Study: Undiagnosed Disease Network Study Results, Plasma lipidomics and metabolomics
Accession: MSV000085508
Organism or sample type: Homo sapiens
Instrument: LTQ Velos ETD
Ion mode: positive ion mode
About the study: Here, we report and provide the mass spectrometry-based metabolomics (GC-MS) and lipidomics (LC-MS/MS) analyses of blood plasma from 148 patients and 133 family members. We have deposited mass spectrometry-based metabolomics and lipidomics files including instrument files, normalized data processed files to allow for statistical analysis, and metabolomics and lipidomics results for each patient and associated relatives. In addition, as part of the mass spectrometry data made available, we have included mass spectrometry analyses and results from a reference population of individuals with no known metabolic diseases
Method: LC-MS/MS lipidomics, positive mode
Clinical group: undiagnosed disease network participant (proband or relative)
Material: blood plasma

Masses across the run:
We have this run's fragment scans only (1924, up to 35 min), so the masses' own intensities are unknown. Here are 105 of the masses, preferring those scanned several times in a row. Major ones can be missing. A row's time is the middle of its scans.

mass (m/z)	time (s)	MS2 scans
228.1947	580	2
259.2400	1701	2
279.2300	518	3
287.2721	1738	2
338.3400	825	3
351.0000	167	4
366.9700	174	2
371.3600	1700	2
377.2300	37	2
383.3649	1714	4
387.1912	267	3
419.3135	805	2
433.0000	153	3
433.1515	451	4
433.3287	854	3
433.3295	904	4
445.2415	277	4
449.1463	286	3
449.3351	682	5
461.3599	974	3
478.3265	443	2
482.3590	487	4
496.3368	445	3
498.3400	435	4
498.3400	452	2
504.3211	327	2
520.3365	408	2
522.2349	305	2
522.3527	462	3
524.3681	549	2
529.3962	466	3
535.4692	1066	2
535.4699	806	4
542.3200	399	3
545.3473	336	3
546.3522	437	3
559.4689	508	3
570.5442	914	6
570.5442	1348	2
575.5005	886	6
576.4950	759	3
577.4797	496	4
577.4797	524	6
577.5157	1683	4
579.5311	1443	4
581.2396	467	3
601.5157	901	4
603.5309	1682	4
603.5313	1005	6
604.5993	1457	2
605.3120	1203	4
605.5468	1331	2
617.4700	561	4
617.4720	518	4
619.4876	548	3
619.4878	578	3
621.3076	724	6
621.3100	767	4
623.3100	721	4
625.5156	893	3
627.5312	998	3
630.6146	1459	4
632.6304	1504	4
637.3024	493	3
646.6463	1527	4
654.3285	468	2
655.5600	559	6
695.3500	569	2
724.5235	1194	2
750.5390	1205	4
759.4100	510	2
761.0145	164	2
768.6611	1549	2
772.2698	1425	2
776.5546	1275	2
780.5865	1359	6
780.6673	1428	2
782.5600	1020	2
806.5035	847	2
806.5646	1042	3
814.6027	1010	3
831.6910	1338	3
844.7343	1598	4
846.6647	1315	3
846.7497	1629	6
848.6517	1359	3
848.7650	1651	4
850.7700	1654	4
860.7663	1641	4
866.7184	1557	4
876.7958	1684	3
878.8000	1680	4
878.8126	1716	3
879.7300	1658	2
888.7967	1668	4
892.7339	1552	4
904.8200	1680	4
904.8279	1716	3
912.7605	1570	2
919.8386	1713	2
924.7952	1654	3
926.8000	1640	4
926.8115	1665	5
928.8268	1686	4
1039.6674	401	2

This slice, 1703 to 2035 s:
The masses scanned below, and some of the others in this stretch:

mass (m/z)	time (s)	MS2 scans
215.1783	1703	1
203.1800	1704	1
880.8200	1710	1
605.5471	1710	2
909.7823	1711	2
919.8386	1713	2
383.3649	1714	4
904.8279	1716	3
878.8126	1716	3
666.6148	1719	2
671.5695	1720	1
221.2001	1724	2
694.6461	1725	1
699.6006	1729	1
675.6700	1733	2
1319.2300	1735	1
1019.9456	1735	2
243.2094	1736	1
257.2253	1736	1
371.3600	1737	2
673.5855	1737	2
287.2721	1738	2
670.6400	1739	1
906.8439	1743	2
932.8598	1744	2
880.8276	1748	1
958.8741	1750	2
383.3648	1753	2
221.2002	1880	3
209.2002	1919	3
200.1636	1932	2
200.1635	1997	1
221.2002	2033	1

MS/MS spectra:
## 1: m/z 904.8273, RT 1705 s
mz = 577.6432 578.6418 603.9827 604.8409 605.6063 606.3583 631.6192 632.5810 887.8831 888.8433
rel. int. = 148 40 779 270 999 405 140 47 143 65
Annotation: Tentative composition C57H110NO6+. Some main peaks are unassigned, so the spectrum may be mixed.

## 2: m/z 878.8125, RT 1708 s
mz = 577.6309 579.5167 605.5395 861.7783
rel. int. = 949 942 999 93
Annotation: The ion is C55H108NO6+. This scan alone may not settle the call.

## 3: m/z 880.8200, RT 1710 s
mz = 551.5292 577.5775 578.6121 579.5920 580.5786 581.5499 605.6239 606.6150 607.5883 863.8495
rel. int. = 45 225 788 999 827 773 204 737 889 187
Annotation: Tentative composition C55H108NO6+. What was isolated is the M+2 isotope of that ion.

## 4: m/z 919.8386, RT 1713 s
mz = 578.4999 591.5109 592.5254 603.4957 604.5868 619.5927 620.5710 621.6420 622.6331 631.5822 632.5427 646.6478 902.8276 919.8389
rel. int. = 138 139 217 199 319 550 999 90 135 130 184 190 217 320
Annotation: Tentative composition C57H111N2O6+. Another ion of the same compound would help confirm this.
Fragment ions:
578.4999 C35H66N2O4+•
646.6478 C43H84NO2+
919.8389 C57H111N2O6+ precursor

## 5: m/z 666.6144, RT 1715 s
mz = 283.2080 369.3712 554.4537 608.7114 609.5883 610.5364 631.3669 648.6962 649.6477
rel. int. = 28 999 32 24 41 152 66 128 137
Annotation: C45H80NO2+; most likely C45H76O2 as [M+NH4]+. No structure assigned. This scan alone may not settle the call.
Fragment ions:
369.3712 C24H49O2+

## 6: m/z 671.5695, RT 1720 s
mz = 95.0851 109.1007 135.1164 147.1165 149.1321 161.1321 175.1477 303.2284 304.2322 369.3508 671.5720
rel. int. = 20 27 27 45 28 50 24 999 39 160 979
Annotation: Appears at about the same time as scan 5, and together they fit one molecule, C45H76O2, as [M+NH4]+ there and [M+Na]+ here. Level 3: C45H76O2 | [M+Na]+ | CE 18:2 or isomer.
Fragment ions:
161.1321 C12H17+
303.2284 C18H32NaO2+
369.3508 C27H45+
671.5720 C45H76NaO2+ precursor

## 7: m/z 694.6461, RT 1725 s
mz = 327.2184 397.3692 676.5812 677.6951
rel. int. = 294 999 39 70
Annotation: Tentative composition C47H84NO2+.
Fragment ions:
397.3692 C28H47N+•

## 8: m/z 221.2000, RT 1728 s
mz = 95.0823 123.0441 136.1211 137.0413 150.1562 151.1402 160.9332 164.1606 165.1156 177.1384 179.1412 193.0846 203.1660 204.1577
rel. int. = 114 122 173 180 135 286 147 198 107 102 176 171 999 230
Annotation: Tentative composition C14H25N2+. Some main peaks are unassigned, so the spectrum may be mixed.

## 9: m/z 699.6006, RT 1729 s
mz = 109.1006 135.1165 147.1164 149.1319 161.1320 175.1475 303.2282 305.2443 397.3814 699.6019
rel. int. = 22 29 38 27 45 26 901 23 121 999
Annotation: [M+Na]+ of C47H80O2; probably SE 29:1/18:2, CCCCCC=CCC=CCCCCCCCC(=O)OC1CCC2(C)C(=CCC3C2CCC2(C)C(C(C)CCC(CC)C(C)C)CCC32)C1 or a near isomer. Class: Steroids and steroid derivatives.
Fragment ions:
147.1164 C11H15+
161.1320 C12H17+
303.2282 C18H32NaO2+
397.3814 C29H49+
699.6019 C47H80NaO2+ precursor

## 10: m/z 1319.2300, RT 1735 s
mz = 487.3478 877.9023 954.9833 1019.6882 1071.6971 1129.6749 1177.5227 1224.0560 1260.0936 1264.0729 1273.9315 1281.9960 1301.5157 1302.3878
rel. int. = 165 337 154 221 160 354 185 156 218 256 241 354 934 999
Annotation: The ion is C90H160NO4+. Another ion of the same compound would help confirm this.

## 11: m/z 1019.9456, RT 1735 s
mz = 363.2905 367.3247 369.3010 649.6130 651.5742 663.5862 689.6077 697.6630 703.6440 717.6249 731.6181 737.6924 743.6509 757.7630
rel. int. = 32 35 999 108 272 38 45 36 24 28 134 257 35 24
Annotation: Tentative composition C72H123O2+. This scan alone may not settle the call. Some main peaks are unassigned, so the spectrum may be mixed.

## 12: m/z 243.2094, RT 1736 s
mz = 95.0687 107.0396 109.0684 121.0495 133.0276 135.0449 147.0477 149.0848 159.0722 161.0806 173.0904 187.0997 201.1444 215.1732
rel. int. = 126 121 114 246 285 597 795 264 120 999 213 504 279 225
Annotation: The ion is C18H27+. This scan alone may not settle the call. Some main peaks are unassigned, so the spectrum may be mixed.

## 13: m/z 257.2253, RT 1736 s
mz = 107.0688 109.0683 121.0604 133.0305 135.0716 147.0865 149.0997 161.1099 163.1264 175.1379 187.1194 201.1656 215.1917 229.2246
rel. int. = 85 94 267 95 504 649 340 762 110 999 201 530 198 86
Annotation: The ion is C19H29+. This scan alone may not settle the call. Some main peaks are unassigned, so the spectrum may be mixed.

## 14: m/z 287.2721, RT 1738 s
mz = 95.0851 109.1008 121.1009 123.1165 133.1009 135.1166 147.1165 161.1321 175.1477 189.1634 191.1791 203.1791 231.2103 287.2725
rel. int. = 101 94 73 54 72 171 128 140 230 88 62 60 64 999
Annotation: The ion is C21H35+.
Fragment ions:
95.0851 C7H11+ loss of C14H24
109.1008 C8H13+ loss of C13H22
121.1009 C9H13+ loss of C12H22
123.1165 C9H15+ loss of C12H20
133.1009 C10H13+ loss of C11H22
135.1166 C10H15+ loss of C11H20
147.1165 C11H15+ loss of C10H20
161.1321 C12H17+ loss of C9H18
175.1477 C13H19+ loss of C8H16
189.1634 C14H21+ loss of C7H14
191.1791 C14H23+ loss of C7H12
203.1791 C15H23+ loss of C6H12
231.2103 C17H27+ loss of C4H8
287.2725 C21H35+ precursor

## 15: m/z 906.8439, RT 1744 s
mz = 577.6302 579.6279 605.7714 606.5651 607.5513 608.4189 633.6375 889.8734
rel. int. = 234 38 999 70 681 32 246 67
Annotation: Tentative composition C57H112NO6+.

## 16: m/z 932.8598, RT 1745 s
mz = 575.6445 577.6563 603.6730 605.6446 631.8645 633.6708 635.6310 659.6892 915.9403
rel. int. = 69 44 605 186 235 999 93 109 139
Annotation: Tentative composition C59H114NO6+.

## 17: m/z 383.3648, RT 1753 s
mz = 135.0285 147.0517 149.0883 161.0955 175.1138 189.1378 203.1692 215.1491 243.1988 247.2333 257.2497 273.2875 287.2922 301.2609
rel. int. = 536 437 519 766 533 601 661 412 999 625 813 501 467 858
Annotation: The ion is C28H47+. This scan alone may not settle the call. Some main peaks are unassigned, so the spectrum may be mixed.

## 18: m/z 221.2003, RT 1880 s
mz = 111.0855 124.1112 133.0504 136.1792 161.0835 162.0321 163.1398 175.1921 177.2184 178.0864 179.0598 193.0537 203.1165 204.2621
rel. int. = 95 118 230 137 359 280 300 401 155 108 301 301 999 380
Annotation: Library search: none. No formula scored well. Small ions: 124.1112 C8H14N+.

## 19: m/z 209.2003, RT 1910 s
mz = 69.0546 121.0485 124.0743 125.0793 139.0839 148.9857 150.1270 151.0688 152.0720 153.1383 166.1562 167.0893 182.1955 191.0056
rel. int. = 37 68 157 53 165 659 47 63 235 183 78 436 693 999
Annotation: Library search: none. No formula scored well. Mass differences fit C4H8 to 153.1383. Small ions: 153.1383 C9H17N2+.

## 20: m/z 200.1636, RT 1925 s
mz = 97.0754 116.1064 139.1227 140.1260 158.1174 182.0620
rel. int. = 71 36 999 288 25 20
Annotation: Tentative composition C11H22NO2+. This spectrum alone may not be enough to confirm it.

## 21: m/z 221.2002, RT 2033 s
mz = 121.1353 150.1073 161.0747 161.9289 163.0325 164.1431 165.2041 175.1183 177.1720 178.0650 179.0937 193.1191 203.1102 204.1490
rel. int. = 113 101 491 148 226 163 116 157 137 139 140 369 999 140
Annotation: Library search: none. No formula scored well. Small ions: 164.1431 C11H18N+.

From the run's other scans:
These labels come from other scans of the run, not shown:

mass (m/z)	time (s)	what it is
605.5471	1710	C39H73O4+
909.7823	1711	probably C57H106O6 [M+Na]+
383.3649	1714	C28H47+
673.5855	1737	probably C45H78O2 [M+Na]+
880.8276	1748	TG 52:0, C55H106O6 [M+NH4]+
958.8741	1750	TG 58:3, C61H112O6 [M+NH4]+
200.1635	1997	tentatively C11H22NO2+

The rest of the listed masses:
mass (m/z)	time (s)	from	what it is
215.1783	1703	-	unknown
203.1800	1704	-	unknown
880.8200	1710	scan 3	perhaps an isotope peak of C55H108NO6+
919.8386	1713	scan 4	tentatively C57H111N2O6+
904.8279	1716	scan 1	tentatively C57H110NO6+ (the spectrum may be mixed)
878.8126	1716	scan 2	probably C55H108NO6+
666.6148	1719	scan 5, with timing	probably [M+NH4]+ of the molecule that gives 671.5695 (tentatively CE 18:2 or an isomer)
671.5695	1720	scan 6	tentatively CE 18:2 or an isomer, C45H76O2 [M+Na]+
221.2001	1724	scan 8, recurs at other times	tentatively C14H25N2+ (the spectrum may be mixed) (perhaps background, or a peak's tail)
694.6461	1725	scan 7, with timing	probably [M+NH4]+ of the molecule that gives 699.6006 (likely SE 29:1/18:2 or an isomer)
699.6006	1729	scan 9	likely SE 29:1/18:2 or an isomer, C47H80O2 [M+Na]+
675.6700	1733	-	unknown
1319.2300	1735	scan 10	probably C90H160NO4+
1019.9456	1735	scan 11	tentatively C72H123O2+ (the spectrum may be mixed)
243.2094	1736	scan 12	probably C18H27+ (the spectrum may be mixed)
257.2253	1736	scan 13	probably C19H29+ (the spectrum may be mixed)
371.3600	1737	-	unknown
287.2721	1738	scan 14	C21H35+
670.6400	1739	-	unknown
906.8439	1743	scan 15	tentatively C57H112NO6+
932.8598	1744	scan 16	tentatively C59H114NO6+
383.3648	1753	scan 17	probably C28H47+ (the spectrum may be mixed)
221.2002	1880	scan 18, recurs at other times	unknown (perhaps background, or a peak's tail)
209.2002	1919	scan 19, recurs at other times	unknown (perhaps background, or a peak's tail)
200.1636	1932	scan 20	tentatively C11H22NO2+
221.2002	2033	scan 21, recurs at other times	unknown (perhaps background, or a peak's tail)

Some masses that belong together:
- At 1720 s, 2 masses probably come from one molecule, tentatively CE 18:2 or an isomer (C45H76O2): 671.5695 [M+Na]+ and 666.6148 [M+NH4]+.
- At 1729 s, 2 masses probably come from one molecule, likely SE 29:1/18:2 or an isomer (C47H80O2): 699.6006 [M+Na]+ and 694.6461 [M+NH4]+.